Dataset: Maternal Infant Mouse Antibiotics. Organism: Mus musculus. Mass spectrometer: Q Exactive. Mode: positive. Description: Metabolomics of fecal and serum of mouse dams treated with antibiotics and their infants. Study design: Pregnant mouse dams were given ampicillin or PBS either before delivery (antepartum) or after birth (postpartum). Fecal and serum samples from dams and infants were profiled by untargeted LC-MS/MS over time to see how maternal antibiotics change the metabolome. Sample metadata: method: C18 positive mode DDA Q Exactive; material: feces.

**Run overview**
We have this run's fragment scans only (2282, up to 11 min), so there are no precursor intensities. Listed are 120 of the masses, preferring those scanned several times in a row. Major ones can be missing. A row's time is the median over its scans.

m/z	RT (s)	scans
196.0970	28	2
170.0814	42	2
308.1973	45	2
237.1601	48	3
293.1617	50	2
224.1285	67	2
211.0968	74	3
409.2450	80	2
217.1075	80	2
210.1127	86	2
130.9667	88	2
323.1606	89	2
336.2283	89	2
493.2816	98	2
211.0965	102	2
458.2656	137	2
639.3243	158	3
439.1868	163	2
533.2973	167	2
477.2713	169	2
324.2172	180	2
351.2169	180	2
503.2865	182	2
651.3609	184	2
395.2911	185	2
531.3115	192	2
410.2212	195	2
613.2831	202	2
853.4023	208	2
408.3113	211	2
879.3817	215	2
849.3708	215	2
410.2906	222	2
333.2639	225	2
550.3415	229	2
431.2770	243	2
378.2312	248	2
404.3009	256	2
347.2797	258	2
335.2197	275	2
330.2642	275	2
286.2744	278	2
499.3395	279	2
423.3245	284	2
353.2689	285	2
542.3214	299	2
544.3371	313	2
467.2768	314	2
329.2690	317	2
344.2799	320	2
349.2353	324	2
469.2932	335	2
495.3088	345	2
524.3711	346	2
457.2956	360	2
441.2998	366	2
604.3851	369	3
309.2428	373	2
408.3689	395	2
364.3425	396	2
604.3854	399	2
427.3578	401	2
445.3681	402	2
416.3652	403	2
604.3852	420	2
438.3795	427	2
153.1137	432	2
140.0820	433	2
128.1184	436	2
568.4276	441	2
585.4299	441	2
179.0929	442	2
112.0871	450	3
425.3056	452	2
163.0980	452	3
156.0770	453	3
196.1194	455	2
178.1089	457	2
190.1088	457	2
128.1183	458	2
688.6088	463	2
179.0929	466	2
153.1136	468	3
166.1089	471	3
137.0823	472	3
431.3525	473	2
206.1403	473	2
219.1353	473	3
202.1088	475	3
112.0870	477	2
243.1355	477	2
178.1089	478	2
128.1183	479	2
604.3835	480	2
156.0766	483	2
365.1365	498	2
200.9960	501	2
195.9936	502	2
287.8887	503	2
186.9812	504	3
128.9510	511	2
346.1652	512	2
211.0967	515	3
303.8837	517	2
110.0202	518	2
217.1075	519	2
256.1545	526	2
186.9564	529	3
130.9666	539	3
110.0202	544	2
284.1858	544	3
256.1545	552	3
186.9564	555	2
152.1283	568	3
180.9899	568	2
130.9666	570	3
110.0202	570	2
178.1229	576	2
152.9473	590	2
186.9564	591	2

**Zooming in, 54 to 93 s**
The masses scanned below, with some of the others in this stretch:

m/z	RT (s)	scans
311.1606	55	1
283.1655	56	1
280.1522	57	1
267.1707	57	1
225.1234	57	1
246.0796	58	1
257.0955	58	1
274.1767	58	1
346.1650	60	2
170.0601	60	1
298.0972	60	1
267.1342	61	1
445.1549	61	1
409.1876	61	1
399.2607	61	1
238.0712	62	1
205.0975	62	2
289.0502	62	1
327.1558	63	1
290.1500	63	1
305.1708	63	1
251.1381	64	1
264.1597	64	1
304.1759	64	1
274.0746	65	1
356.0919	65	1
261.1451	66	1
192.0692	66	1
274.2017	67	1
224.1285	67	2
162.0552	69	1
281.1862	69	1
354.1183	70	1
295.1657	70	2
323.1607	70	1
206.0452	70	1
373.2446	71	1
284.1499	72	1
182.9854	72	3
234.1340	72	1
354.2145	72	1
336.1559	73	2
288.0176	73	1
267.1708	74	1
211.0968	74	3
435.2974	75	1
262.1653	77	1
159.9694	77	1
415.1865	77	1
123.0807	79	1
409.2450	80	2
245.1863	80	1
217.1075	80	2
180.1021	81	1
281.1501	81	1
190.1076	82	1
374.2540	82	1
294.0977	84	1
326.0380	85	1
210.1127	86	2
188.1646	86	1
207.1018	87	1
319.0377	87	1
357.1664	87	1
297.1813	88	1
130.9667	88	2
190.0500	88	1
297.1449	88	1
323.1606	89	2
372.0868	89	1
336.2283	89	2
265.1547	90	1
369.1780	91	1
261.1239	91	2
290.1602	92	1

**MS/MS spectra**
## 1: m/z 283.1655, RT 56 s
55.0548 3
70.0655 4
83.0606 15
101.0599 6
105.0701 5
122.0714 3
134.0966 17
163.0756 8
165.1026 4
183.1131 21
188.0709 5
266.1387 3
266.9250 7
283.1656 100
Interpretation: Tentative composition C14H23N2O4+. Estimated probability 0.78.
Fragment ions: 283.1656: precursor; 266.1387: C14H20NO4+; 188.0709: C11H10NO2+; 183.1131: C9H15N2O2+; 165.1026: C9H13N2O+; 163.0756: C10H11O2+; 134.0966: C9H12N+; 105.0701: C8H9+; 101.0599: C5H9O2+; 83.0606: C4H7N2+; 70.0655: C4H8N+; 55.0548: C4H7+

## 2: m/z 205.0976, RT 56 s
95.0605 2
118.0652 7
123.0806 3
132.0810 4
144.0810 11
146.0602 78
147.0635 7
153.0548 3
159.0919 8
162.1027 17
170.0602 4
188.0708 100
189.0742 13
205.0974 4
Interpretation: Level 2: Tryptophan | C11H12N2O2 | [M+H]+ | c1cccc2[nH]cc(CC(N)C(=O)O)c12 Alternative with the same formula: O=C(O)CNCc1c[nH]c2ccccc12.
Fragment ions: 205.0974: precursor; 188.0708: C11H10NO2+; 170.0602: C11H8NO+; 159.0919: C10H11N2+; 146.0602: C9H8NO+; 144.0810: C10H10N+; 132.0810: C9H10N+; 118.0652: C8H8N+

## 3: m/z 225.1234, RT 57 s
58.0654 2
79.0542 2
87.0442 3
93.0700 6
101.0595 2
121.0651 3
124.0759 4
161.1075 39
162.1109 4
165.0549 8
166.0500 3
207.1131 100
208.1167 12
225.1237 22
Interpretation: Likely formula C11H16N2O3 ([M+H]+, ion C11H17N2O3+). Estimated probability 0.93.
Fragment ions: 225.1237: precursor; 207.1131: C11H15N2O2+; 165.0549: C9H9O3+; 161.1075: C10H13N2+; 93.0700: C7H9+

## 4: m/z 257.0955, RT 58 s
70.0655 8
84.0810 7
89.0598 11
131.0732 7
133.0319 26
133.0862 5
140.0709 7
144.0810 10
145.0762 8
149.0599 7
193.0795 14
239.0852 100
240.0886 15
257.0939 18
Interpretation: Ion formula C11H17N2O3S+; adduct and structure open. Estimated probability 0.97.
Fragment ions: 257.0939: precursor; 239.0852: C11H15N2O2S+; 193.0795: C10H13N2S+; 149.0599: C9H9O2+; 145.0762: C9H9N2+; 144.0810: C10H10N+; 140.0709: C7H10NO2+; 133.0319: C5H9O2S+; 84.0810: C5H10N+; 70.0655: C4H8N+

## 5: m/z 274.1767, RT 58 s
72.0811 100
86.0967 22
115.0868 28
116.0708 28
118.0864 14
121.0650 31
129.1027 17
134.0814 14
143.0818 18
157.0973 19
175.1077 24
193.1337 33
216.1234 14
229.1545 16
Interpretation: Likely formula C12H23N3O4 ([M+H]+, ion C12H24N3O4+). Estimated probability 0.98.
Fragment ions: 229.1545: C11H21N2O3+; 216.1234: C10H18NO4+; 193.1337: C11H17N2O+; 175.1077: C7H15N2O3+; 157.0973: C7H13N2O2+; 143.0818: C6H11N2O2+; 134.0814: C5H12NO3+; 129.1027: C6H13N2O+; 121.0650: C8H9O+; 118.0864: C5H12NO2+; 116.0708: C5H10NO2+; 115.0868: C5H11N2O+; 86.0967: C5H12N+; 72.0811: C4H10N+

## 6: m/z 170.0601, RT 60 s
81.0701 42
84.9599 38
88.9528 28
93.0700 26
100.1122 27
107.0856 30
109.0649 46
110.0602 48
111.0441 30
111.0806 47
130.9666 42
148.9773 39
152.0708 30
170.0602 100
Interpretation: Ion formula C11H8NO+; adduct and structure open. Another ion of the same compound would help confirm this. Some main peaks are unassigned, so the spectrum may be mixed.

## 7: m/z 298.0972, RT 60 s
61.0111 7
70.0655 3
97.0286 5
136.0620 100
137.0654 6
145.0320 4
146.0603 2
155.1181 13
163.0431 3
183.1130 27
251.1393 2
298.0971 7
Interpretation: Formula C11H15N5O3S, ion [M+H]+. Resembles 5'-methylthioadenosine (CSCC1OC(n2cnc3c(N)ncnc32)C(O)C1O) but not peak for peak; possibly an isomer.
Fragment ions: 298.0971: precursor; 163.0431: C6H11O3S+; 145.0320: C6H9O2S+; 136.0620: C5H6N5+; 97.0286: C5H5O2+; 61.0111: C2H5S+

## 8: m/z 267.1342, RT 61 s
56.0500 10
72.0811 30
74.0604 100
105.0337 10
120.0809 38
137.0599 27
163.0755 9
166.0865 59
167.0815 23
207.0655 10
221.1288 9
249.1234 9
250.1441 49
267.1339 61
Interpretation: Likely H-Thr-Phe-OH, CC(O)C(N)C(=O)NC(Cc1ccccc1)C(=O)O or a close isomer (C13H18N2O4, [M+H]+). Estimated probability 0.79.
Fragment ions: 267.1339: precursor; 249.1234: C13H17N2O3+; 221.1288: C12H17N2O2+; 207.0655: C11H11O4+; 167.0815: C8H11N2O2+; 166.0865: C9H12NO2+; 163.0755: C10H11O2+; 137.0599: C8H9O2+; 120.0809: C8H10N+; 105.0337: C7H5O+; 74.0604: C3H8NO+; 72.0811: C4H10N+; 56.0500: C3H6N+

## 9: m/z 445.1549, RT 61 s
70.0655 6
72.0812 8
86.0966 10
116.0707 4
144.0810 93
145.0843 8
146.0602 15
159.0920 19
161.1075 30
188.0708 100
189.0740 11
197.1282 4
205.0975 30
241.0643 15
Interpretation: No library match. Ranked ion formulas (unconfirmed): C21H25N4O5S+ 0.73. If right, neutral C21H24N4O5S, [M+H]+. Assuming C21H25N4O5S+: fragments: 205.0975 C11H13N2O2+, 197.1282 C10H17N2O2+, 188.0708 C11H10NO2+, 161.1075 C10H13N2+, 159.0920 C10H11N2+, 146.0602 C9H8NO+, 144.0810 C10H10N+, 86.0966 C5H12N+, 72.0812 C4H10N+, 70.0655 C4H8N+.

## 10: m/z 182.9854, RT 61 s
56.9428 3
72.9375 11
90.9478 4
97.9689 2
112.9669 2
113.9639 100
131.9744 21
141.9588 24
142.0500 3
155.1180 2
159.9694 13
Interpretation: Likely inorganic or metal-containing ion. Estimated probability 0.80.

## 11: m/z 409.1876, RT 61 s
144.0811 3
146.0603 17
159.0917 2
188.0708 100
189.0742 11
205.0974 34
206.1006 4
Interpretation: Elutes with scan 2, and together they fit one molecule, C11H12N2O2, as [M+H]+ there and [2M+H]+ here. So this ion is probably C22H25N4O4+.
Fragment ions: 205.0974: C11H13N2O2+; 188.0708: C11H10NO2+; 146.0603: C9H8NO+

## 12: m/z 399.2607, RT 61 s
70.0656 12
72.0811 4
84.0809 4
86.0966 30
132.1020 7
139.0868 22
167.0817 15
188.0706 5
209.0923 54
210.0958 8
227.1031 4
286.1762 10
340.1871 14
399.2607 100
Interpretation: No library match. Ranked ion formulas (unconfirmed): C19H35N4O5+ 0.62. If right, neutral C19H34N4O5, [M+H]+. Assuming C19H35N4O5+: peaks explained: 340.1871 C16H26N3O5+, 286.1762 C13H24N3O4+, 227.1031 C10H15N2O4+, 209.0923 C10H13N2O3+, 188.0706 C11H10NO2+, 167.0817 C8H11N2O2+, 139.0868 C7H11N2O+, 132.1020 C6H14NO2+, 86.0966 C5H12N+, 84.0809 C5H10N+, 72.0811 C4H10N+, 70.0656 C4H8N+. Mass differences fit C3H9N to 340.1871.

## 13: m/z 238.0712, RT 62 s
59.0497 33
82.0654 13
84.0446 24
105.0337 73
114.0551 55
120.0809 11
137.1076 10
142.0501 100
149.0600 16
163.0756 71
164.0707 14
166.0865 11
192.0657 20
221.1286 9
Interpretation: Likely O=C(CN1C(=O)CCC1C(=O)O)c1ccco1 (C11H11NO5, [M+H]+). Estimated probability 0.74. Likely class: Carboxylic acids and derivatives.
Chance of each structure for C11H11NO5 [M+H]+: 74% O=C(CN1C(=O)CCC1C(=O)O)c1ccco1; 26% none of these
Fragment ions: 192.0657: C10H10NO3+; 166.0865: C9H12NO2+; 164.0707: C9H10NO2+; 163.0756: C10H11O2+; 149.0600: C9H9O2+; 142.0501: C6H8NO3+; 120.0809: C8H10N+; 114.0551: C5H8NO2+; 105.0337: C7H5O+; 84.0446: C4H6NO+; 82.0654: C5H8N+; 59.0497: C3H7O+

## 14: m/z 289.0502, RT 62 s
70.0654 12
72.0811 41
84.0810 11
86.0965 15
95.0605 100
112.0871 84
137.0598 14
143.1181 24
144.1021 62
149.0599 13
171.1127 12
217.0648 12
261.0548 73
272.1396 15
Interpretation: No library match. Formula: undetermined. Mass differences fit CO to 261.0548. Small ions: 95.0605 C5H7N2+, 86.0965 C5H12N+, 84.0810 C5H10N+, 72.0811 C4H10N+, 70.0654 C4H8N+.

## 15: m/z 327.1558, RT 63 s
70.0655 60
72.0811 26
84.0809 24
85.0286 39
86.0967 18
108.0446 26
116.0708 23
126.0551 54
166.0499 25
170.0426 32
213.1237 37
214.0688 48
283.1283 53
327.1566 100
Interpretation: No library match. Ranked ion formulas (unconfirmed): C15H23N2O6+ 0.21. Small ions: 126.0551 C6H8NO2+, 116.0708 C5H10NO2+, 108.0446 C6H6NO+, 86.0967 C5H12N+, 85.0286 C4H5O2+, 84.0809 C5H10N+, 72.0811 C4H10N+, 70.0655 C4H8N+. Commonly read as 86.0967 (leucine or isoleucine immonium), 84.0809 (lysine or pipecolate immonium), 70.0655 (proline immonium), though other structures fit.

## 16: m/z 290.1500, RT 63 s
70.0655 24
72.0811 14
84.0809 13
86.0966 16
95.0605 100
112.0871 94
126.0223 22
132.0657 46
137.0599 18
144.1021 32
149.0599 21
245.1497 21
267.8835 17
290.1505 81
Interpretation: Tentative composition C15H20N3O3+. Estimated probability 0.70.
Fragment ions: 290.1505: precursor; 149.0599: C9H9O2+; 144.1021: C7H14NO2+; 137.0599: C8H9O2+; 132.0657: C5H10NO3+; 112.0871: C5H10N3+; 95.0605: C5H7N2+; 86.0966: C5H12N+; 84.0809: C5H10N+; 72.0811: C4H10N+; 70.0655: C4H8N+

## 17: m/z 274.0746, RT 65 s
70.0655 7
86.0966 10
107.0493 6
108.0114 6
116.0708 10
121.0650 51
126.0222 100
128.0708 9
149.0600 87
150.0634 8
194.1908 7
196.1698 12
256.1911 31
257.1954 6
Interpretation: Likely formula C11H15NO5S ([M+H]+, ion C11H16NO5S+). Estimated probability 0.97.
Chance of each structure for C11H15NO5S [M+H]+: 19% O=C(CCc1cccc(O)c1)NCCS(=O)(=O)O (in silico); 81% none of these
Fragment ions: 149.0600: C9H9O2+; 128.0708: C6H10NO2+; 126.0222: C2H8NO3S+; 121.0650: C8H9O+; 116.0708: C5H10NO2+; 108.0114: C2H6NO2S+; 107.0493: C7H7O+; 86.0966: C5H12N+; 70.0655: C4H8N+

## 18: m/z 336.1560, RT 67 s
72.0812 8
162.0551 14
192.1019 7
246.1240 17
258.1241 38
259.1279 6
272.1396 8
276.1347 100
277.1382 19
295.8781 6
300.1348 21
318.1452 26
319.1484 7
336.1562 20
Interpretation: Likely formula C16H21N3O5 ([M+H]+, ion C16H22N3O5+). Estimated probability 0.92.
Fragment ions: 336.1562: precursor; 318.1452: C16H20N3O4+; 300.1348: C16H18N3O3+; 276.1347: C14H18N3O3+; 272.1396: C15H18N3O2+; 258.1241: C14H16N3O2+; 246.1240: C13H16N3O2+; 192.1019: C11H14NO2+; 162.0551: C9H8NO2+; 72.0812: C4H10N+

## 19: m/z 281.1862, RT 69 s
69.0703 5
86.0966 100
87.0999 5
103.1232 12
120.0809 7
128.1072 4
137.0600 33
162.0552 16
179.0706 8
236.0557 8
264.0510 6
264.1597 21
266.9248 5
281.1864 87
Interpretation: Likely formula C15H24N2O3 ([M+H]+, ion C15H25N2O3+). Estimated probability 0.94.
Chance of each structure for C15H24N2O3 [M+H]+: 21% COc1cc(CCC(=O)NCCCCCN)ccc1O (in silico); 79% none of these
Fragment ions: 281.1864: precursor; 264.1597: C15H22NO3+; 179.0706: C10H11O3+; 137.0600: C8H9O2+; 128.1072: C7H14NO+; 120.0809: C8H10N+; 103.1232: C5H15N2+; 86.0966: C5H12N+; 69.0703: C5H9+

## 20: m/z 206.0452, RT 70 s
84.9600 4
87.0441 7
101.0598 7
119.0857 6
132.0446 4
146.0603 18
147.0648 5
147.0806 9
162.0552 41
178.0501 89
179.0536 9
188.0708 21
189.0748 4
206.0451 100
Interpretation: Likely formula C10H7NO4 ([M+H]+, ion C10H8NO4+). Estimated probability 0.97.
Chance of each structure for C10H7NO4 [M+H]+: 21% xanthurenic acid, O=C(O)c1cc(O)c2cccc(O)c2n1; 4% 6-hydroxykynurenic acid, O=C(O)c1cc(=O)c2cc(O)ccc2[nH]1; 75% none of these
Fragment ions: 206.0451: precursor; 178.0501: C9H8NO3+; 162.0552: C9H8NO2+; 132.0446: C8H6NO+

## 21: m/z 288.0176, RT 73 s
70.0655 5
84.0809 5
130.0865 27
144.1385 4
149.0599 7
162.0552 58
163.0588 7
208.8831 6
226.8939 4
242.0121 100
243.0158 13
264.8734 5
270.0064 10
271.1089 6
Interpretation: Likely formula C10H9NO7S ([M+H]+, ion C10H10NO7S+). Estimated probability 0.95.
Fragment ions: 270.0064: C10H8NO6S+; 242.0121: C9H8NO5S+; 162.0552: C9H8NO2+; 149.0599: C9H9O2+

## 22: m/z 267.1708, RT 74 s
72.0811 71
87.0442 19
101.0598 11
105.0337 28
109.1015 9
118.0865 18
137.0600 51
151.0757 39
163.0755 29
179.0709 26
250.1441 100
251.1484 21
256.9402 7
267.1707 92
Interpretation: Ion formula C14H23N2O3+; adduct and structure open. Estimated probability 1.00.
Fragment ions: 267.1707: precursor; 250.1441: C14H20NO3+; 179.0709: C10H11O3+; 163.0755: C10H11O2+; 151.0757: C9H11O2+; 137.0600: C8H9O2+; 118.0865: C5H12NO2+; 109.1015: C8H13+; 105.0337: C7H5O+; 101.0598: C5H9O2+; 87.0442: C4H7O2+; 72.0811: C4H10N+

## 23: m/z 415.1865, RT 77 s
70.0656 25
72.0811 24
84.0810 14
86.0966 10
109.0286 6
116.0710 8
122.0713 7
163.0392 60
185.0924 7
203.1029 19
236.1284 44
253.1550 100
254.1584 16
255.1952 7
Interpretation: Likely formula C22H26N2O6 ([M+H]+, ion C22H27N2O6+). Estimated probability 0.94.
Chance of each structure for C22H26N2O6 [M+H]+: 22% O=C(C=Cc1ccc(O)c(O)c1)NCCCCNC(=O)CCc1ccc(O)c(O)c1 (in silico); 78% none of these
Fragment ions: 253.1550: C13H21N2O3+; 236.1284: C13H18NO3+; 203.1029: C8H15N2O4+; 185.0924: C8H13N2O3+; 163.0392: C9H7O3+; 116.0710: C5H10NO2+; 109.0286: C6H5O2+; 86.0966: C5H12N+; 84.0810: C5H10N+; 72.0811: C4H10N+; 70.0656: C4H8N+

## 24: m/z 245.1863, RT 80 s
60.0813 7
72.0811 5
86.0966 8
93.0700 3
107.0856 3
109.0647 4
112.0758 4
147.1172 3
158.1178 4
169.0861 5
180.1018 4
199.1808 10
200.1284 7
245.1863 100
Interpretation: Likely formula C12H24N2O3 ([M+H]+, ion C12H25N2O3+). Estimated probability 0.76.
Fragment ions: 245.1863: precursor; 200.1284: C10H18NO3+; 199.1808: C11H23N2O+; 158.1178: C8H16NO2+; 147.1172: C11H15+; 112.0758: C6H10NO+; 109.0647: C7H9O+; 107.0856: C8H11+; 93.0700: C7H9+; 86.0966: C5H12N+; 72.0811: C4H10N+; 60.0813: C3H10N+

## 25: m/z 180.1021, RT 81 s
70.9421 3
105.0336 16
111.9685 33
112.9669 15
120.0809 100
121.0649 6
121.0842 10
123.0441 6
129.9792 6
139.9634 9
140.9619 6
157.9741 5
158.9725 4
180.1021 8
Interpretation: Methyl l-phenylalaninate, COC(=O)C(N)Cc1ccccc1; C10H13NO2, [M+H]+. No standard was run. Estimated probability 0.97.
Chance of each structure for C10H13NO2 [M+H]+: 97% Methyl l-phenylalaninate, COC(=O)C(N)Cc1ccccc1; 3% none of these
Fragment ions: 180.1021: precursor; 123.0441: C7H7O2+; 121.0649: C8H9O+; 120.0809: C8H10N+ phenylalanine immonium; 105.0336: C7H5O+

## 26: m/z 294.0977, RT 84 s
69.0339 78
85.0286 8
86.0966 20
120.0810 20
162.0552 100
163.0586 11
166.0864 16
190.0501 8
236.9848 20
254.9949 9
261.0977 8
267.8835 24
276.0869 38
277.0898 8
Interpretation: Likely formula C14H15NO6 ([M+H]+, ion C14H16NO6+). Estimated probability 0.71.
Fragment ions: 276.0869: C14H14NO5+; 190.0501: C10H8NO3+; 166.0864: C9H12NO2+; 162.0552: C9H8NO2+; 120.0810: C8H10N+; 85.0286: C4H5O2+; 69.0339: C4H5O+

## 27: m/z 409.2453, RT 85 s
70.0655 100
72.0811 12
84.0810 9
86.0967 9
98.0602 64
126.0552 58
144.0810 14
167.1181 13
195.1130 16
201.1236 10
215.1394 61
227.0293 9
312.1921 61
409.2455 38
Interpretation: Likely formula C20H32N4O5 ([M+H]+, ion C20H33N4O5+). Estimated probability 0.97.
Chance of each structure for C20H32N4O5 [M+H]+: 22% CC(C)C(NC(=O)C1CCCN1C(=O)C1CCCN1C(=O)C1CCCN1)C(=O)O (in silico); 78% none of these
Fragment ions: 409.2455: precursor; 312.1921: C15H26N3O4+; 215.1394: C10H19N2O3+; 201.1236: C9H17N2O3+; 195.1130: C10H15N2O2+; 167.1181: C9H15N2O+; 144.0810: C10H10N+; 126.0552: C6H8NO2+; 98.0602: C5H8NO+; 86.0967: C5H12N+; 84.0810: C5H10N+; 72.0811: C4H10N+; 70.0655: C4H8N+

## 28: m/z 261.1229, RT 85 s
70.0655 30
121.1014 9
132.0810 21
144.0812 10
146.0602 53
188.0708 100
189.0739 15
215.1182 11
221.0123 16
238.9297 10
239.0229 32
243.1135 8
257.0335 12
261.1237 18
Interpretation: Likely formula C14H16N2O3 ([M+H]+, ion C14H17N2O3+). Estimated probability 0.97.
Chance of each structure for C14H16N2O3 [M+H]+: 23% 3-(1H-indol-3-yl)-2-(2-oxopropylamino)propanoic acid, CC(=O)CNC(Cc1c[nH]c2ccccc12)C(=O)O; 3% 3-(1H-indol-3-yl)-2-(propanoylamino)propanoic acid, CCC(=O)NC(Cc1c[nH]c2ccccc12)C(=O)O (in silico); 74% none of these
Fragment ions: 261.1237: precursor; 243.1135: C14H15N2O2+; 215.1182: C13H15N2O+; 188.0708: C11H10NO2+; 146.0602: C9H8NO+; 144.0812: C10H10N+; 132.0810: C9H10N+; 70.0655: C4H8N+

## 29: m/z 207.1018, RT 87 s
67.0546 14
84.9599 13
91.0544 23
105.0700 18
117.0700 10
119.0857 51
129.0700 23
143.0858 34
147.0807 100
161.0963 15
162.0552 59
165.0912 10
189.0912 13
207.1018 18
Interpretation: Ion formula C12H15O3+; adduct and structure open. Estimated probability 1.00.
Chance of each structure for C12H14O3 [M+H]+: 6% CC(=O)C=CC=CC=CC1CCC(=O)O1 (in silico); 6% 1,5,5a,6,7,8a,9,9a-octahydroazuleno[6,7-b]furan-2,8-dione, O=C1CC2CC3C(=O)CCC3CC=C2O1; 88% none of these
Fragment ions: 207.1018: precursor; 189.0912: C12H13O2+; 165.0912: C10H13O2+; 161.0963: C11H13O+; 147.0807: C10H11O+; 143.0858: C11H11+; 129.0700: C10H9+; 119.0857: C9H11+; 117.0700: C9H9+; 105.0700: C8H9+; 91.0544: C7H7+; 67.0546: C5H7+

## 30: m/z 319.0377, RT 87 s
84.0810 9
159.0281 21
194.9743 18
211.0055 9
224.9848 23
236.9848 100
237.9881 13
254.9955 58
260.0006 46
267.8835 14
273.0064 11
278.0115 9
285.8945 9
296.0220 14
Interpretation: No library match. Formula: undetermined. Small ions: 84.0810 C5H10N+.

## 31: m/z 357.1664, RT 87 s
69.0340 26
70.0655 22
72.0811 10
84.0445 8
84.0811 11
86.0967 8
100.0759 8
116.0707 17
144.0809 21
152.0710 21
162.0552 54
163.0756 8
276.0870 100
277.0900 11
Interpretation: Tentative composition C16H25N2O7+. Another ion of the same compound would help confirm this. Estimated probability 0.54.
Fragment ions: 276.0870: C14H14NO5+; 163.0756: C10H11O2+; 162.0552: C9H8NO2+; 152.0710: C8H10NO2+; 144.0809: C10H10N+; 116.0707: C5H10NO2+; 100.0759: C5H10NO+; 86.0967: C5H12N+; 84.0811: C5H10N+; 84.0445: C4H6NO+; 72.0811: C4H10N+; 70.0655: C4H8N+; 69.0340: C4H5O+

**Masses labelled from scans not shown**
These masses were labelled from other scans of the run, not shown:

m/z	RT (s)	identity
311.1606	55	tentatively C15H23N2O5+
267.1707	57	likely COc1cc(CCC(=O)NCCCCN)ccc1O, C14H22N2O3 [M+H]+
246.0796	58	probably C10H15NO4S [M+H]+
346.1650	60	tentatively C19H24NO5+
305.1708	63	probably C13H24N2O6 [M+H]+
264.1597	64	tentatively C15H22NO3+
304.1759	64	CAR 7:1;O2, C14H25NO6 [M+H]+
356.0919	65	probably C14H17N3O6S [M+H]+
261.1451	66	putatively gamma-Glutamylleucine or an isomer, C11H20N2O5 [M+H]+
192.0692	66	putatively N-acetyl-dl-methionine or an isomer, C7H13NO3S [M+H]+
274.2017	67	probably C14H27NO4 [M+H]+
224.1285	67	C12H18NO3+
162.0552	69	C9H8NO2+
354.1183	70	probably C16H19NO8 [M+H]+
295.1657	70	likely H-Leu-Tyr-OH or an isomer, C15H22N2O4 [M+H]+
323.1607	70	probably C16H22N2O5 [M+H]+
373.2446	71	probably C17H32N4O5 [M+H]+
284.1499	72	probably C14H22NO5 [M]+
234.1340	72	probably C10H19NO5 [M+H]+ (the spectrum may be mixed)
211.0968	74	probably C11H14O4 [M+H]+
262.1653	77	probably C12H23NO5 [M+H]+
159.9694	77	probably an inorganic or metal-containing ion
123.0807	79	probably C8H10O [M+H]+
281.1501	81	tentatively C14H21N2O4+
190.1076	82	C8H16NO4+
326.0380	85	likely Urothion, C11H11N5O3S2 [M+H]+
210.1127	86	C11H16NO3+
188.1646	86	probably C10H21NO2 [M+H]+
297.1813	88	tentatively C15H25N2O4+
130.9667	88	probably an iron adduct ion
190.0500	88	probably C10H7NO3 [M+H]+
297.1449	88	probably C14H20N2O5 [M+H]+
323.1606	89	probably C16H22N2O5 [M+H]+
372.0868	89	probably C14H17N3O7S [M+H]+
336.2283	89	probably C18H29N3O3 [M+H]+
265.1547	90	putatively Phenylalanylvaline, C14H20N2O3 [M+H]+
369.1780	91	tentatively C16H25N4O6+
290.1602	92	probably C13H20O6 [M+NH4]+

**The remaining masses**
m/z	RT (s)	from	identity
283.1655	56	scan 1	tentatively C14H23N2O4+
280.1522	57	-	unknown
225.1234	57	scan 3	probably C11H16N2O3 [M+H]+
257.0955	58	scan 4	C11H17N2O3S+
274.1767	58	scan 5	probably C12H23N3O4 [M+H]+
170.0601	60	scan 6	probably C11H8NO+ (the spectrum may be mixed)
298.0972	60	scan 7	tentatively 5'-methylthioadenosine or an isomer, C11H15N5O3S [M+H]+
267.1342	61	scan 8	likely H-Thr-Phe-OH or an isomer, C13H18N2O4 [M+H]+
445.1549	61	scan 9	unknown
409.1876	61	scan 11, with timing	probably [2M+H]+ of the molecule that gives 205.0975 (putatively Tryptophan or an isomer)
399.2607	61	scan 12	unknown
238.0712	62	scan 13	likely O=C(CN1C(=O)CCC1C(=O)O)c1ccco1, C11H11NO5 [M+H]+
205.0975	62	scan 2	putatively Tryptophan or an isomer, C11H12N2O2 [M+H]+
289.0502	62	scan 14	unknown
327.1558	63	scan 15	unknown
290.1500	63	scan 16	tentatively C15H20N3O3+
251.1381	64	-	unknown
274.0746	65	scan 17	probably C11H15NO5S [M+H]+
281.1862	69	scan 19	probably C15H24N2O3 [M+H]+
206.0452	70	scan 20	probably C10H7NO4 [M+H]+
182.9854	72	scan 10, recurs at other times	probably an inorganic or metal-containing ion (perhaps background, or a peak's tail)
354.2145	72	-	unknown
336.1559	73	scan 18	probably C16H21N3O5 [M+H]+
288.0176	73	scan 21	probably C10H9NO7S [M+H]+
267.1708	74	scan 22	C14H23N2O3+
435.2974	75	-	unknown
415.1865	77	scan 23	probably C22H26N2O6 [M+H]+
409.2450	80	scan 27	probably C20H32N4O5 [M+H]+
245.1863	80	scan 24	probably C12H24N2O3 [M+H]+
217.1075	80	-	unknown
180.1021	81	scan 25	Methyl l-phenylalaninate, C10H13NO2 [M+H]+
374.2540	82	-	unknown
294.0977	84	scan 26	probably C14H15NO6 [M+H]+
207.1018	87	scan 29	C12H15O3+
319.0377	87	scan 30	unknown
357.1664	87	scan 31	tentatively C16H25N2O7+
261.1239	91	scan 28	probably C14H16N2O3 [M+H]+

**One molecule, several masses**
- At 62 s, 2 masses probably come from one molecule, putatively Tryptophan or an isomer (C11H12N2O2): 205.0975 [M+H]+ and 409.1876 [2M+H]+.